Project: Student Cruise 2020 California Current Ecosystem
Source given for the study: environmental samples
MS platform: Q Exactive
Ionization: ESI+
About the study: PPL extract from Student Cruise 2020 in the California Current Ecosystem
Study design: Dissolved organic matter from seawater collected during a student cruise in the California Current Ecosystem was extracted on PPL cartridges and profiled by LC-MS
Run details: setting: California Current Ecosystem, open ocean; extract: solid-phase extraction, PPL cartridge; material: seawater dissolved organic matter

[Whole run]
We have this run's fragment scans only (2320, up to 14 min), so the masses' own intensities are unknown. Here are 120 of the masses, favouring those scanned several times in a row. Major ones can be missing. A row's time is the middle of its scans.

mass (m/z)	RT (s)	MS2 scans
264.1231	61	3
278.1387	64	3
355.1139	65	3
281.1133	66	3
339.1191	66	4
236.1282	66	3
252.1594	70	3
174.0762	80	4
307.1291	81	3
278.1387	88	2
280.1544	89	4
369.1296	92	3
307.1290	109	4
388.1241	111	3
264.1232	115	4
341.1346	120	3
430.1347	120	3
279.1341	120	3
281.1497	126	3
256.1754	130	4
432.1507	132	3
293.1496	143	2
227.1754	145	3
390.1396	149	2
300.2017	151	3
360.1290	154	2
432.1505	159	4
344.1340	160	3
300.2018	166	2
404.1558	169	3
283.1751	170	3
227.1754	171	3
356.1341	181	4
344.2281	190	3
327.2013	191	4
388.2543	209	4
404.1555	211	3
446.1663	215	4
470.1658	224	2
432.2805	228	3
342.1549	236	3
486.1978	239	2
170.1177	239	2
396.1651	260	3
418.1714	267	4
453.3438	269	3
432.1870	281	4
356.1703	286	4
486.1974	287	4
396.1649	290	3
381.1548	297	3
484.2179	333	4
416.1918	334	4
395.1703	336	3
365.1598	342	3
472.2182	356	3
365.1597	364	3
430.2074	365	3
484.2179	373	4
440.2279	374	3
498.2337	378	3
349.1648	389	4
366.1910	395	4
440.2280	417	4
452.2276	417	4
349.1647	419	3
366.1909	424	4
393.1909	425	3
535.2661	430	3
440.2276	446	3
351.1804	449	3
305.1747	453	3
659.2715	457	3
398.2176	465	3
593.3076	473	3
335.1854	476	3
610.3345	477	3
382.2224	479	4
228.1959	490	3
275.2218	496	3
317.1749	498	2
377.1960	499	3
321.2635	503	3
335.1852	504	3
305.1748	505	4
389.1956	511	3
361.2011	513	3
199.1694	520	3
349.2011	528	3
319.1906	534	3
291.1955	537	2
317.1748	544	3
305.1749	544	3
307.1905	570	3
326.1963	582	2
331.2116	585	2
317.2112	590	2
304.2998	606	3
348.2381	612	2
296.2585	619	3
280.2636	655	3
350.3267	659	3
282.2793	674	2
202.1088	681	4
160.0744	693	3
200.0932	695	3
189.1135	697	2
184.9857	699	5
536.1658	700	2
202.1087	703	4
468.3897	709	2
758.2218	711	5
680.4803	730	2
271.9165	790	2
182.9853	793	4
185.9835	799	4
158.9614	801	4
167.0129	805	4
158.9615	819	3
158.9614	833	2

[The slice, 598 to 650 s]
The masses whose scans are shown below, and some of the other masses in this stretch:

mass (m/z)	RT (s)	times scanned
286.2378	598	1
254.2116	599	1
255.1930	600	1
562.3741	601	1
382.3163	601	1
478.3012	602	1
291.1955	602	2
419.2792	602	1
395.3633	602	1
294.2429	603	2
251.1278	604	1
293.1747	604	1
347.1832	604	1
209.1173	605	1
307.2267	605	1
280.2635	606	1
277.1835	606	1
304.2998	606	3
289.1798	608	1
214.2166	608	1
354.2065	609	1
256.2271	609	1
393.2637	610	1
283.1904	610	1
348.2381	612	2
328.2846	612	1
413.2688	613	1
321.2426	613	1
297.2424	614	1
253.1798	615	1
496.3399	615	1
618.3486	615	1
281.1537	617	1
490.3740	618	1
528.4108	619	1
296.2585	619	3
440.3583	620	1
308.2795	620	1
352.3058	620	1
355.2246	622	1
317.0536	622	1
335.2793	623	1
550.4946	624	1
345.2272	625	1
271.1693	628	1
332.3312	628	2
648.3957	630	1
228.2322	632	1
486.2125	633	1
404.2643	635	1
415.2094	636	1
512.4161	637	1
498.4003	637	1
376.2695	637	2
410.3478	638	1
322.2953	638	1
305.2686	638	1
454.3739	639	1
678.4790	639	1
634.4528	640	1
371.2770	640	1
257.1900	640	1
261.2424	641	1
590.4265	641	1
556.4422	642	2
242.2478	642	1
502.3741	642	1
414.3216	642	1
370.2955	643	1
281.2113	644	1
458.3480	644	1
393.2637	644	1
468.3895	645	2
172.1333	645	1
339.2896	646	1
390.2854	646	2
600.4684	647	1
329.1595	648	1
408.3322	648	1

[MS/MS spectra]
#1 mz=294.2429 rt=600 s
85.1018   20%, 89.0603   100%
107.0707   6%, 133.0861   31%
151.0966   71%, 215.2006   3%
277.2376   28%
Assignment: Ion formula probably C18H32NO2+. A better scan would help confirm this.

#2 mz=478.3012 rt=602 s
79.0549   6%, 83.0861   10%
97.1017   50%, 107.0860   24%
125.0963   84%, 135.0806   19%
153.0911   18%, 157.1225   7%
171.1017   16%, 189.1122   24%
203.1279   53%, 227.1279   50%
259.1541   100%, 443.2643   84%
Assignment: Ion formula probably C23H44NO9+.
Peak formulas, by exact mass: 79.0549 = C6H7+; 83.0861 = C6H11+; 97.1017 = C7H13+; 107.0860 = C8H11+; 125.0963 = C8H13O+; 135.0806 = C9H11O+; 153.0911 = C9H13O2+; 157.1225 = C9H17O2+; 171.1017 = C9H15O3+; 189.1122 = C9H17O4+; 203.1279 = C10H19O4+; 227.1279 = C12H19O4+; 259.1541 = C13H23O5+

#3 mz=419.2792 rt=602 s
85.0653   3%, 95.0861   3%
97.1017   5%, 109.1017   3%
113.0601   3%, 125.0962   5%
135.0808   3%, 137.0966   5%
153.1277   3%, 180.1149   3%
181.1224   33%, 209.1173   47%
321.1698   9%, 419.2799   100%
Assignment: [M+H]+ of C25H38O5; probably smenopyrone, CCc1oc(C(C)C(O)C(C)C2=C(C)C(=O)C(C)C(C(C)CC)O2)c(C)c(=O)c1C or a near isomer. Confidence 0.78. Class: Prenol lipids.
Peak formulas, by exact mass: 85.0653 = C5H9O+; 95.0861 = C7H11+; 97.1017 = C7H13+; 109.1017 = C8H13+; 113.0601 = C6H9O2+; 125.0962 = C8H13O+; 135.0808 = C9H11O+; 137.0966 = C9H13O+; 153.1277 = C10H17O+; 181.1224 = C11H17O2+; 209.1173 = C12H17O3+; 419.2799 = precursor
Ranked candidates for C25H38O5 [M+H]+: smenopyrone, CCc1oc(C(C)C(O)C(C)C2=C(C)C(=O)C(C)C(C(C)CC)O2)c(C)c(=O)c1C: 0.40; not listed: 0.60

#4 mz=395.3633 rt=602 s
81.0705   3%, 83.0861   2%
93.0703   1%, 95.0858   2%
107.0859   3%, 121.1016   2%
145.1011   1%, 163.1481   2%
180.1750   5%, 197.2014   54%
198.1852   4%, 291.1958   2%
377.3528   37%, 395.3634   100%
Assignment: Ion formula probably C24H47N2O2+. Confidence 0.78.
Peak formulas, by exact mass: 81.0705 = C6H9+; 95.0858 = C7H11+; 107.0859 = C8H11+; 121.1016 = C9H13+; 180.1750 = C12H22N+; 197.2014 = C12H25N2+ (loss of C12H22O2); 198.1852 = C12H24NO+ (loss of C12H23NO); 395.3634 = precursor
Ranked candidates for C24H46N2O2 [M+H]+: 1,14-diazacyclohexacosane-2,15-dione, O=C1CCCCCCCCCCCNC(=O)CCCCCCCCCCCN1: 0.35; not listed: 0.65

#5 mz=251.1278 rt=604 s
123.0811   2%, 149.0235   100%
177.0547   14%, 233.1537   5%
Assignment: C14H19O4+; most likely C14H18O4 as [M+H]+. No structure assigned. Confidence 0.99. Class: Benzene and substituted derivatives.
Peak formulas, by exact mass: 149.0235 = C8H5O3+ (loss of C6H14O); 177.0547 = C10H9O3+ (loss of C4H10O)

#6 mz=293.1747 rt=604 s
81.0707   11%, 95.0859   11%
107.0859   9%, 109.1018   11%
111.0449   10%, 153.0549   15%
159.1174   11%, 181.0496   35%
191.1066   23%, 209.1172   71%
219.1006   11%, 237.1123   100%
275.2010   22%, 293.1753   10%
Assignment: C17H25O4+; most likely C17H24O4 as [M+H]+. No structure assigned. Confidence 0.76.
Peak formulas, by exact mass: 81.0707 = C6H9+; 95.0859 = C7H11+ (loss of C10H14O4); 107.0859 = C8H11+ (loss of C9H14O4); 109.1018 = C8H13+ (loss of C9H12O4); 111.0449 = C6H7O2+ (loss of C11H18O2); 153.0549 = C8H9O3+ (loss of C9H16O); 159.1174 = C12H15+ (loss of C5H10O4); 181.0496 = C9H9O4+ (loss of C8H16); 191.1066 = C12H15O2+ (loss of C5H10O2); 209.1172 = C12H17O3+ (loss of C5H8O); 237.1123 = C13H17O4+ (loss of C4H8); 293.1753 = precursor

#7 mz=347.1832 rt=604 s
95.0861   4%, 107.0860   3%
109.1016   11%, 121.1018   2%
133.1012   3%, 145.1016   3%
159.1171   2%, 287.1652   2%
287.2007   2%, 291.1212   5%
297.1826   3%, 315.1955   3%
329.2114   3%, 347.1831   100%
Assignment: C18H28NaO5+; most likely C18H28O5 as [M+Na]+. No structure assigned. A better scan would help confirm this. Confidence 0.83.
Peak formulas, by exact mass: 95.0861 = C7H11+; 107.0860 = C8H11+; 109.1016 = C8H13+; 121.1018 = C9H13+; 133.1012 = C10H13+; 145.1016 = C11H13+; 159.1171 = C12H15+ (loss of C6H13NaO5); 287.1652 = C18H23O3+; 291.1212 = C14H20NaO5+ (loss of C4H8); 347.1831 = precursor

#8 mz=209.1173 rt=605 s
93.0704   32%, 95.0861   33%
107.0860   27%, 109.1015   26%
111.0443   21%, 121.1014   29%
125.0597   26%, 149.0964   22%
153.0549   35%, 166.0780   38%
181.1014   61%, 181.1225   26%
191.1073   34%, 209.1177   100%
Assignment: The ion is C12H17O3+. Confidence 1.00.
Peak formulas, by exact mass: 93.0704 = C7H9+ (loss of C5H8O3); 95.0861 = C7H11+ (loss of C5H6O3); 107.0860 = C8H11+ (loss of C4H6O3); 109.1015 = C8H13+ (loss of C4H4O3); 111.0443 = C6H7O2+ (loss of C6H10O); 121.1014 = C9H13+ (loss of C3H4O3); 125.0597 = C7H9O2+ (loss of C5H8O); 149.0964 = C10H13O+ (loss of C2H4O2); 153.0549 = C8H9O3+ (loss of C4H8); 181.1225 = C11H17O2+ (loss of CO); 191.1073 = C12H15O2+ (loss of H2O); 209.1177 = precursor

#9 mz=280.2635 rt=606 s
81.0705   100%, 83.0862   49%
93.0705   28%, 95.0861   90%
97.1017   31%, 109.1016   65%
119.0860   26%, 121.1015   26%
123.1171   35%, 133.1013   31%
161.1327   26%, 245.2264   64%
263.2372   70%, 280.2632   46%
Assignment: Probably FA 18:2 amide, C18H33NO, as [M+H]+. Confidence 0.78.
Peak formulas, by exact mass: 81.0705 = C6H9+ (loss of C12H25NO); 83.0862 = C6H11+ (loss of C12H23NO); 93.0705 = C7H9+ (loss of C11H25NO); 95.0861 = C7H11+ (loss of C11H23NO); 97.1017 = C7H13+ (loss of C11H21NO); 109.1016 = C8H13+ (loss of C10H21NO); 119.0860 = C9H11+; 121.1015 = C9H13+ (loss of C9H21NO); 123.1171 = C9H15+ (loss of C9H19NO); 133.1013 = C10H13+; 245.2264 = C18H29+ (loss of H2O + NH3); 263.2372 = C18H31O+ (loss of NH3); 280.2632 = precursor

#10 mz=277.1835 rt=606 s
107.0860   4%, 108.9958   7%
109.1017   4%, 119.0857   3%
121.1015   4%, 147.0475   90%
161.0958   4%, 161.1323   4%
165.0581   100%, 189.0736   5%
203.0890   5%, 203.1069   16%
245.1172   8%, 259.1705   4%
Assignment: Ion formula probably C14H29O3S+. This spectrum alone may not be enough to confirm it. Confidence 0.64.
Peak formulas, by exact mass: 107.0860 = C8H11+; 108.9958 = C2H5O3S+ (loss of C12H24); 109.1017 = C8H13+; 121.1015 = C9H13+; 147.0475 = C6H11O2S+ (loss of C8H18O); 165.0581 = C6H13O3S+ (loss of C8H16)

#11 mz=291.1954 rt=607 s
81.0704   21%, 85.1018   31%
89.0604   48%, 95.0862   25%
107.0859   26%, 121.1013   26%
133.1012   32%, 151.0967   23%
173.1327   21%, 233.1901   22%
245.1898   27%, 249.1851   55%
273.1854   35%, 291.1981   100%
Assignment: The ion is C18H27O3+. A better scan would help confirm this. Confidence 0.98.
Peak formulas, by exact mass: 81.0704 = C6H9+; 85.1018 = C6H13+; 95.0862 = C7H11+ (loss of C11H16O3); 107.0859 = C8H11+ (loss of C10H16O3); 121.1013 = C9H13+ (loss of C9H14O3); 133.1012 = C10H13+ (loss of C8H14O3); 173.1327 = C13H17+ (loss of C5H10O3); 233.1901 = C16H25O+ (loss of C2H2O2); 249.1851 = C16H25O2+ (loss of C2H2O); 273.1854 = C18H25O2+ (loss of H2O); 291.1981 = precursor
Ranked candidates for C18H26O3 [M+H]+: Inocoterone acetate, CCC1=C2CCC3(C)C(OC(C)=O)CCC3C2CCC1=O: 0.14; COC(=O)C1(C)CCCC2(C)C(C=CC(C)=O)=CCCC12: 0.06; 15,16-bisnor-13-oxo-8(17),11Elabdadien-19-oic acid, C=C1CCC2C(C)(C(=O)O)CCCC2(C)C1C=CC(C)=O: 0.05; not listed: 0.75

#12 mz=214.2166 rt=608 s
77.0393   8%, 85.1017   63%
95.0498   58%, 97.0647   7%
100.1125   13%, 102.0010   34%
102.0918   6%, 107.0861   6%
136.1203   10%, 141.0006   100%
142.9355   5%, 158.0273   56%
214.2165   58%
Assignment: C13H28NO+; most likely C13H27NO as [M+H]+. No structure assigned.

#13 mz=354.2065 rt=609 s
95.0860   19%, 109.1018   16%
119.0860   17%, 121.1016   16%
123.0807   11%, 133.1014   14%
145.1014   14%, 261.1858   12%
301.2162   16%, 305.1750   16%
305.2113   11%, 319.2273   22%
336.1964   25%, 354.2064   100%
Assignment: Ion formula probably C22H28NO3+. Confidence 0.89.
Peak formulas, by exact mass: 95.0860 = C7H11+; 109.1018 = C8H13+; 119.0860 = C9H11+; 121.1016 = C9H13+; 123.0807 = C8H11O+; 133.1014 = C10H13+; 145.1014 = C11H13+; 261.1858 = C17H25O2+ (loss of C5H3NO); 336.1964 = C22H26NO2+ (loss of H2O); 354.2064 = precursor

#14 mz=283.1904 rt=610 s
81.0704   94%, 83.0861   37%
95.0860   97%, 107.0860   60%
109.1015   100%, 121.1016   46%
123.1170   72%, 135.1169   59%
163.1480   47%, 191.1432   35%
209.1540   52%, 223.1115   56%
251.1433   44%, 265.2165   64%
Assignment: Ion formula probably C16H27O4+. Confidence 0.67.
Peak formulas, by exact mass: 81.0704 = C6H9+; 83.0861 = C6H11+; 95.0860 = C7H11+ (loss of C9H16O4); 107.0860 = C8H11+ (loss of C8H16O4); 109.1015 = C8H13+ (loss of C8H14O4); 121.1016 = C9H13+ (loss of C7H14O4); 123.1170 = C9H15+ (loss of C7H12O4); 135.1169 = C10H15+ (loss of C6H12O4); 163.1480 = C12H19+ (loss of C4H8O4); 191.1432 = C13H19O+ (loss of C3H8O3); 209.1540 = C13H21O2+ (loss of C3H6O2)

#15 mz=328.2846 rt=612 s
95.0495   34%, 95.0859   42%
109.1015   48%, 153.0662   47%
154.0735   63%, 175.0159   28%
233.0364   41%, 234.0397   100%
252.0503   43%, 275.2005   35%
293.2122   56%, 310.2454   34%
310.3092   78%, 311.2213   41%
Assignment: Ion formula probably C19H38NO3+.

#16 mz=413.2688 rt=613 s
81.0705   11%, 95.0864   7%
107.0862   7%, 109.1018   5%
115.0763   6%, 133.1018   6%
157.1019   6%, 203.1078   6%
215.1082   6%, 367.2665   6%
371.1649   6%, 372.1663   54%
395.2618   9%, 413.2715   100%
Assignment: Ion formula probably C26H37O4+.

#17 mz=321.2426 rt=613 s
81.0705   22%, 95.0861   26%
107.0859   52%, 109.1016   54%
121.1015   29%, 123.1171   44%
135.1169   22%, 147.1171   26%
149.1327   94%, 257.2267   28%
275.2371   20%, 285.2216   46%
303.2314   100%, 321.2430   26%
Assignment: C20H33O3+; most likely C20H32O3 as [M+H]+. No structure assigned. Confidence 0.84. Class: Prenol lipids.
Peak formulas, by exact mass: 81.0705 = C6H9+; 95.0861 = C7H11+; 107.0859 = C8H11+; 109.1016 = C8H13+; 121.1015 = C9H13+; 123.1171 = C9H15+ (loss of C11H18O3); 135.1169 = C10H15+ (loss of C10H18O3); 147.1171 = C11H15+ (loss of C9H18O3); 149.1327 = C11H17+ (loss of C9H16O3); 257.2267 = C19H29+ (loss of CH2O2 + H2O); 275.2371 = C19H31O+ (loss of CH2O2); 285.2216 = C20H29O+ (loss of 2 H2O); 321.2430 = precursor

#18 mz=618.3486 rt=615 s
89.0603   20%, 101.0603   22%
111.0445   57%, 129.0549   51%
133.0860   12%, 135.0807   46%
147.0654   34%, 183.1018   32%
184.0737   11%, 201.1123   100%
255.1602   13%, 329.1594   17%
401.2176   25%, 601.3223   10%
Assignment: [M+NH4]+ of C30H48O12; probably (AA-BD)3 cyclic, O=C1CCCCC(=O)OCCCCOC(=O)CCCCC(=O)OCCCCOC(=O)CCCCC(=O)OCCCCO1 or a near isomer. Confidence 0.76.
Peak formulas, by exact mass: 89.0603 = C4H9O2+; 101.0603 = C5H9O2+; 111.0445 = C6H7O2+; 129.0549 = C6H9O3+; 133.0860 = C6H13O3+; 135.0807 = C9H11O+; 147.0654 = C6H11O4+; 183.1018 = C10H15O3+; 201.1123 = C10H17O4+; 255.1602 = C14H23O4+; 401.2176 = C20H33O8+
Ranked candidates for C30H48O12 [M+NH4]+: (AA-BD)3 cyclic, O=C1CCCCC(=O)OCCCCOC(=O)CCCCC(=O)OCCCCOC(=O)CCCCC(=O)OCCCCO1: 0.16; not listed: 0.84

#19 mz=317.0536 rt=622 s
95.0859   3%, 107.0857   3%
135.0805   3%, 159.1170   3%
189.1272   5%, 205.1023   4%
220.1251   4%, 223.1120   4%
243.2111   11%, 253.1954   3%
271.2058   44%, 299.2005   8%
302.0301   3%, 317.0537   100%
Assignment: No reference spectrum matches. Formula: undetermined. Fragments with one fitting formula: 107.0857 C8H11+, 95.0859 C7H11+.

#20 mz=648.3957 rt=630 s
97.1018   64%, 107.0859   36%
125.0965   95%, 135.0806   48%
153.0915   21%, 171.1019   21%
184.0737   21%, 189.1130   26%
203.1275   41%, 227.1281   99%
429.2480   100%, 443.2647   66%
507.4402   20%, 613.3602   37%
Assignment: C32H58NO12+; most likely C32H54O12 as [M+NH4]+. No structure assigned. Confidence 0.96.
Peak formulas, by exact mass: 97.1018 = C7H13+; 107.0859 = C8H11+; 125.0965 = C8H13O+; 135.0806 = C9H11O+; 153.0915 = C9H13O2+; 171.1019 = C9H15O3+; 189.1130 = C9H17O4+; 227.1281 = C12H19O4+; 443.2647 = C23H39O8+; 613.3602 = C32H53O11+ (loss of H2O + NH3)

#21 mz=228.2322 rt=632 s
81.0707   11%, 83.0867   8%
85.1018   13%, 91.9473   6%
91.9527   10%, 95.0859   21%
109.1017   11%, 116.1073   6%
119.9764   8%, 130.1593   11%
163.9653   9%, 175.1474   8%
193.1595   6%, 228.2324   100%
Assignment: C14H30NO+; most likely C14H29NO as [M+H]+. No structure assigned. Confidence 0.72.
Peak formulas, by exact mass: 81.0707 = C6H9+; 83.0867 = C6H11+ (loss of C8H19NO); 85.1018 = C6H13+ (loss of C8H17NO); 95.0859 = C7H11+; 109.1017 = C8H13+; 116.1073 = C6H14NO+ (loss of C8H16); 130.1593 = C8H20N+ (loss of C6H10O); 228.2324 = precursor

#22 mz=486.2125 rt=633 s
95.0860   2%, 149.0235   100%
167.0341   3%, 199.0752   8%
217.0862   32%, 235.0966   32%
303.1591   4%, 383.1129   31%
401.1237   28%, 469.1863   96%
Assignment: C26H32NO8+; most likely C26H28O8 as [M+NH4]+. No structure assigned. Confidence 0.77.
Peak formulas, by exact mass: 149.0235 = C8H5O3+; 199.0752 = C13H11O2+; 217.0862 = C13H13O3+; 235.0966 = C13H15O4+; 383.1129 = C21H19O7+ (loss of C5H13NO); 401.1237 = C21H21O8+ (loss of C5H11N); 469.1863 = C26H29O8+ (loss of NH3)
Ranked candidates for C26H28O8 [M+NH4]+: CC1(C)COC(=O)c2cccc(c2)C(=O)OCC(C)(C)COC(=O)c2cccc(c2)C(=O)OC1: 0.17; CC1(C)COC(=O)c2ccc(cc2)C(=O)OCC(C)(C)COC(=O)c2ccc(cc2)C(=O)OC1: 0.16; O=C1OCCCCCOC(=O)c2ccc(cc2)C(=O)OCCCCCOC(=O)c2ccc1cc2: 0.15; CC1(C)COC(=O)c2ccccc2C(=O)OCC(C)(C)COC(=O)c2ccccc2C(=O)OC1: 0.04; not listed: 0.48

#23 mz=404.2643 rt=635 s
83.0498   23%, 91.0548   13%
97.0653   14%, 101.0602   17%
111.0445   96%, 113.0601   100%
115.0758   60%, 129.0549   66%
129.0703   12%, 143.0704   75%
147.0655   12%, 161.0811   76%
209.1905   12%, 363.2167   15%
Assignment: Ion formula probably C20H38NO7+. Confidence 0.80.
Peak formulas, by exact mass: 83.0498 = C5H7O+; 91.0548 = C7H7+; 97.0653 = C6H9O+; 101.0602 = C5H9O2+; 111.0445 = C6H7O2+; 113.0601 = C6H9O2+; 115.0758 = C6H11O2+; 129.0549 = C6H9O3+; 129.0703 = C10H9+; 143.0704 = C7H11O3+; 147.0655 = C6H11O4+; 161.0811 = C7H13O4+; 209.1905 = C14H25O+ (loss of C6H13NO6)

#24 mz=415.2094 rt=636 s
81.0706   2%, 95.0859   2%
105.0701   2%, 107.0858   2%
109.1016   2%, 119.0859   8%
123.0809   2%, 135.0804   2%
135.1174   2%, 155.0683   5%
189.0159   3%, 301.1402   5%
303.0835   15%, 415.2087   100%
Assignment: C22H32NaO6+; most likely C22H32O6 as [M+Na]+. No structure assigned. Confidence 0.72.
Peak formulas, by exact mass: 81.0706 = C6H9+; 95.0859 = C7H11+; 105.0701 = C8H9+; 107.0858 = C8H11+; 109.1016 = C8H13+; 119.0859 = C9H11+; 123.0809 = C8H11O+; 135.0804 = C9H11O+; 135.1174 = C10H15+; 155.0683 = C6H12NaO3+; 189.0159 = C8H6NaO4+; 415.2087 = precursor
Ranked candidates for C22H32O6 [M+Na]+: Blinin, CC(=O)OCC12CCC(C)C(C)(CCC3=CC(=O)OC3)C1CC(O)C=C2CO: 0.14; not listed: 0.86

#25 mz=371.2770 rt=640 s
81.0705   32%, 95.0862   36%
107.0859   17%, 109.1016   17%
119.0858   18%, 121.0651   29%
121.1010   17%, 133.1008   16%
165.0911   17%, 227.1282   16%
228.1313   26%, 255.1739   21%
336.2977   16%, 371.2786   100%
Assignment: C19H40NaO5+; most likely C19H40O5 as [M+Na]+. No structure assigned. Confidence 0.92. Class: Organooxygen compounds. Another ion of the same compound would help confirm this.
Peak formulas, by exact mass: 81.0705 = C6H9+; 95.0862 = C7H11+; 107.0859 = C8H11+; 109.1016 = C8H13+; 119.0858 = C9H11+; 121.0651 = C8H9O+; 121.1010 = C9H13+; 133.1008 = C10H13+; 371.2786 = precursor

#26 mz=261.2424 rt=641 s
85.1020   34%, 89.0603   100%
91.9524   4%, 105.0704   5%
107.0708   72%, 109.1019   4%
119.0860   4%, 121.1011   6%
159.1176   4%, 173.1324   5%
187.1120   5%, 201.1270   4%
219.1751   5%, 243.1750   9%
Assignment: Tentatively 2-(2-undecoxyethoxy)ethanol, CCCCCCCCCCCOCCOCCO or a related isomer (C15H32O3, [M+H]+). Confidence 0.70. Class: Organooxygen compounds.
Peak formulas, by exact mass: 85.1020 = C6H13+ (loss of C9H20O3); 107.0708 = C4H11O3+ (loss of C11H22); 121.1011 = C9H13+

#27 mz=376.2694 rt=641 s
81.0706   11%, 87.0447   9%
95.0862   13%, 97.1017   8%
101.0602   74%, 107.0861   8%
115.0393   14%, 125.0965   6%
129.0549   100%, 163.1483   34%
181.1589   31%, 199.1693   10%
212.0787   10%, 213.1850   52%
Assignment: C19H38NO6+; most likely C19H34O6 as [M+NH4]+. No structure assigned. Confidence 0.98. Class: Fatty Acyls.
Peak formulas, by exact mass: 81.0706 = C6H9+; 87.0447 = C4H7O2+; 95.0862 = C7H11+; 97.1017 = C7H13+; 101.0602 = C5H9O2+; 107.0861 = C8H11+; 115.0393 = C5H7O3+; 125.0965 = C8H13O+; 129.0549 = C6H9O3+; 163.1483 = C12H19+; 181.1589 = C12H21O+ (loss of C7H17NO5); 199.1693 = C12H23O2+ (loss of C7H15NO4); 213.1850 = C13H25O2+ (loss of C6H13NO4)

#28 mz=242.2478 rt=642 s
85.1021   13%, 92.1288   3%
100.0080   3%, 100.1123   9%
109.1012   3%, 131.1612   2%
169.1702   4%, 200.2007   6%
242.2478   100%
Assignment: The ion is C15H32NO+. Confidence 0.93.
Peak formulas, by exact mass: 85.1021 = C6H13+ (loss of C9H19NO); 100.1123 = C6H14N+ (loss of C9H18O); 109.1012 = C8H13+; 200.2007 = C12H26NO+ (loss of C3H6); 242.2478 = precursor

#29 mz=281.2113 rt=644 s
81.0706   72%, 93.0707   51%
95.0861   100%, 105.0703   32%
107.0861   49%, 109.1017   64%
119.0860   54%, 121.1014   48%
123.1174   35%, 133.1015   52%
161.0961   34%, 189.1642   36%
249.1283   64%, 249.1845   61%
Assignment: The ion is C17H29O3+. Confidence 0.99.
Peak formulas, by exact mass: 81.0706 = C6H9+; 93.0707 = C7H9+ (loss of C10H20O3); 95.0861 = C7H11+ (loss of C10H18O3); 105.0703 = C8H9+ (loss of C9H20O3); 107.0861 = C8H11+ (loss of C9H18O3); 109.1017 = C8H13+ (loss of C9H16O3); 119.0860 = C9H11+ (loss of C8H18O3); 121.1014 = C9H13+ (loss of C8H16O3); 123.1174 = C9H15+ (loss of C8H14O3); 133.1015 = C10H13+ (loss of C7H16O3); 189.1642 = C14H21+ (loss of C3H8O3)

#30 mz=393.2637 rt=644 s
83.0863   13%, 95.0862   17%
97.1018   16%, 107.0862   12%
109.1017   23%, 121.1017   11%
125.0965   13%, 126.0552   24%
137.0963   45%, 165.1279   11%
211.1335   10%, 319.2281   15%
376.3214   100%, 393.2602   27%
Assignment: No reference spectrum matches. Formula: undetermined. Fragments with one fitting formula: 165.1279 C11H17O+, 137.0963 C9H13O+, 126.0552 C6H8NO2+, 125.0965 C8H13O+, 121.1017 C9H13+, 109.1017 C8H13+, 107.0862 C8H11+, 97.1018 C7H13+, 95.0862 C7H11+, 83.0863 C6H11+.

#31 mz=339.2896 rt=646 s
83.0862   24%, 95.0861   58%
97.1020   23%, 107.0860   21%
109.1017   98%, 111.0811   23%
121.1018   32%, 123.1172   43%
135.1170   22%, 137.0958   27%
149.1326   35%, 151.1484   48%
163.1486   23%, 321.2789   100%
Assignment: The ion is C21H39O3+. Confidence 0.99.
Peak formulas, by exact mass: 83.0862 = C6H11+; 95.0861 = C7H11+; 97.1020 = C7H13+; 107.0860 = C8H11+; 109.1017 = C8H13+; 111.0811 = C7H11O+; 121.1018 = C9H13+; 123.1172 = C9H15+; 135.1170 = C10H15+; 137.0958 = C9H13O+; 149.1326 = C11H17+ (loss of C10H22O3); 151.1484 = C11H19+ (loss of C10H20O3); 163.1486 = C12H19+ (loss of C9H20O3)

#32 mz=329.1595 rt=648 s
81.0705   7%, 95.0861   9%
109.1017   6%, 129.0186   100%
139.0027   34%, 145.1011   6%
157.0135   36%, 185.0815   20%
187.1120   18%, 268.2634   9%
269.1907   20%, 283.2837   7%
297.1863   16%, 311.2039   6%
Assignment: The ion is C16H25O7+. Confidence 0.97.
Peak formulas, by exact mass: 81.0705 = C6H9+; 95.0861 = C7H11+; 109.1017 = C8H13+; 129.0186 = C5H5O4+; 145.1011 = C11H13+ (loss of C5H12O7); 157.0135 = C6H5O5+ (loss of C10H20O2); 185.0815 = C9H13O4+ (loss of C7H12O3); 187.1120 = C13H15O+

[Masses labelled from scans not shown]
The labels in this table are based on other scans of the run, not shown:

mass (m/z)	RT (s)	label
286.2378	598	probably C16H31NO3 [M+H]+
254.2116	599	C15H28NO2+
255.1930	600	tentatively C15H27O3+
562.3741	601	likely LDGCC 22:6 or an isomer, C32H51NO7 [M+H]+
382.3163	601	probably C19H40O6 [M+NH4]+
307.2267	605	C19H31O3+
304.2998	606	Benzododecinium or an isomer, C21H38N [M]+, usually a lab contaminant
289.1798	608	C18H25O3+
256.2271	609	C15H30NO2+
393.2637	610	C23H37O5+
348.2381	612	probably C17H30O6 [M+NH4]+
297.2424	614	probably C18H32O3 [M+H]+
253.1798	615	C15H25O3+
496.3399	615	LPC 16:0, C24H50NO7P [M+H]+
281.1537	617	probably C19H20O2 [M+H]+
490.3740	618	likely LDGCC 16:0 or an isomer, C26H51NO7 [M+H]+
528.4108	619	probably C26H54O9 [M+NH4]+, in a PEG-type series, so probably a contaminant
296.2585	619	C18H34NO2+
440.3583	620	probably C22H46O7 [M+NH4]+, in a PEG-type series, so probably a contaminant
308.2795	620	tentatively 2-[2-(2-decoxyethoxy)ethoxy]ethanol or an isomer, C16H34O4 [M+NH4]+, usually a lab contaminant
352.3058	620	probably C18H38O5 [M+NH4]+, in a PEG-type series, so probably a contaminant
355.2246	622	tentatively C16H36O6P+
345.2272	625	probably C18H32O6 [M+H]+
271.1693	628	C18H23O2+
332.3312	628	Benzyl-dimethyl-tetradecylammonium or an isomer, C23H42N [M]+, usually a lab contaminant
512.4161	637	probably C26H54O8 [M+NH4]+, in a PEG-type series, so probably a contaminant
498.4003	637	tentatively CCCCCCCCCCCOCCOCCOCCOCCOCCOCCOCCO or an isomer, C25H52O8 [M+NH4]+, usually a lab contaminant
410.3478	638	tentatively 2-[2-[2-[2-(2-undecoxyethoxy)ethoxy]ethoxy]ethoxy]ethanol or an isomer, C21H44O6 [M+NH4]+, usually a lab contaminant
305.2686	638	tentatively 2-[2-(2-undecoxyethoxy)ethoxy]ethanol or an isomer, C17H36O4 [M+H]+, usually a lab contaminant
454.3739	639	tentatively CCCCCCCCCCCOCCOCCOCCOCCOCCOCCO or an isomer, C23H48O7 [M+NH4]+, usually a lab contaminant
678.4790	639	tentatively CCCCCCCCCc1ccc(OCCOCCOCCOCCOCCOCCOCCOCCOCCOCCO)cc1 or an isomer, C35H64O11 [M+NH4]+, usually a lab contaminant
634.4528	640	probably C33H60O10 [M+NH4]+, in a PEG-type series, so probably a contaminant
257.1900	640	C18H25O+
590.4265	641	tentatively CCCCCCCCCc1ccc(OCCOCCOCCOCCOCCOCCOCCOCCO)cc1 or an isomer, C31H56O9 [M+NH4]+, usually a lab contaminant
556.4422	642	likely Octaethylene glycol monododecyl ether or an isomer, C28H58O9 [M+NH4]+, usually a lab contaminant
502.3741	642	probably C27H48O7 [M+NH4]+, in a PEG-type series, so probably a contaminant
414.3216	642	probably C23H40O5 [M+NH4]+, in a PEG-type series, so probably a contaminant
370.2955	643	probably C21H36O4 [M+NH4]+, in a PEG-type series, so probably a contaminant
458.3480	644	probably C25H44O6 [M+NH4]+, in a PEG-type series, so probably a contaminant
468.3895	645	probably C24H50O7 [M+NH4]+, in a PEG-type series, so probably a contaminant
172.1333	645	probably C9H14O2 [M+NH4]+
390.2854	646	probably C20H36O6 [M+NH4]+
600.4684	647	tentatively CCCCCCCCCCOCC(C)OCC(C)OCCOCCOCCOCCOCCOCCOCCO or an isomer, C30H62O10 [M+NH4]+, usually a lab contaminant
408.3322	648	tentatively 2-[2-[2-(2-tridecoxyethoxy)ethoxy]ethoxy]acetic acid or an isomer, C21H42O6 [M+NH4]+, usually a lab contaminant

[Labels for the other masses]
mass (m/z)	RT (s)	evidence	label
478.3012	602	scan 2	tentatively C23H44NO9+
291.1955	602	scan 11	probably C18H27O3+
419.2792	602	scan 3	likely smenopyrone or an isomer, C25H38O5 [M+H]+
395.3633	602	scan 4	tentatively C24H47N2O2+
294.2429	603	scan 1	tentatively C18H32NO2+
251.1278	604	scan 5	probably C14H18O4 [M+H]+
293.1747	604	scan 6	probably C17H24O4 [M+H]+
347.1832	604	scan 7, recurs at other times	probably C18H28O5 [M+Na]+ (perhaps background, or a peak's tail)
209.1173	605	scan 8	C12H17O3+
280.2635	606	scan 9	likely FA 18:2 amide, C18H33NO [M+H]+
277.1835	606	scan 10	tentatively C14H29O3S+
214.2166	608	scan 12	probably C13H27NO [M+H]+
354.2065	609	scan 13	tentatively C22H28NO3+
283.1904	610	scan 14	tentatively C16H27O4+
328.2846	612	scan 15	tentatively C19H38NO3+
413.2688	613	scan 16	tentatively C26H37O4+
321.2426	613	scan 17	probably C20H32O3 [M+H]+
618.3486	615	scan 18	likely (AA-BD)3 cyclic or an isomer, C30H48O12 [M+NH4]+, usually a lab contaminant
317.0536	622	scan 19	unlabelled
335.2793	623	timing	probably [M+H]+ of the molecule that gives 352.3058 (C18H38O5), in a PEG-type series, so probably a contaminant
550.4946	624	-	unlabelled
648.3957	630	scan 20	probably C32H54O12 [M+NH4]+
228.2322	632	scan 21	probably C14H29NO [M+H]+
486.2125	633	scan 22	probably C26H28O8 [M+NH4]+
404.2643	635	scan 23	tentatively C20H38NO7+
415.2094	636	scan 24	probably C22H32O6 [M+Na]+
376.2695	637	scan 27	probably C19H34O6 [M+NH4]+
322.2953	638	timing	probably [M+NH4]+ of the molecule that gives 305.2686 (tentatively 2-[2-(2-undecoxyethoxy)ethoxy]ethanol or an isomer), usually a lab contaminant
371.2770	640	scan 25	probably C19H40O5 [M+Na]+
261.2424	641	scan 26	tentatively 2-(2-undecoxyethoxy)ethanol or an isomer, C15H32O3 [M+H]+, usually a lab contaminant
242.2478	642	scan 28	C15H32NO+
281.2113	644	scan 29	C17H29O3+
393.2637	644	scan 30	unlabelled
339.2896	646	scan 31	C21H39O3+
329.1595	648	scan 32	C16H25O7+

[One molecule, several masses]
- At 620 s, 2 masses probably come from one molecule, C18H38O5, in a PEG-type series, so probably a contaminant: 352.3058 [M+NH4]+ and 335.2793 [M+H]+.
- At 638 s, 2 masses probably come from one molecule, tentatively 2-[2-(2-undecoxyethoxy)ethoxy]ethanol or an isomer (C17H36O4), usually a lab contaminant: 305.2686 [M+H]+ and 322.2953 [M+NH4]+.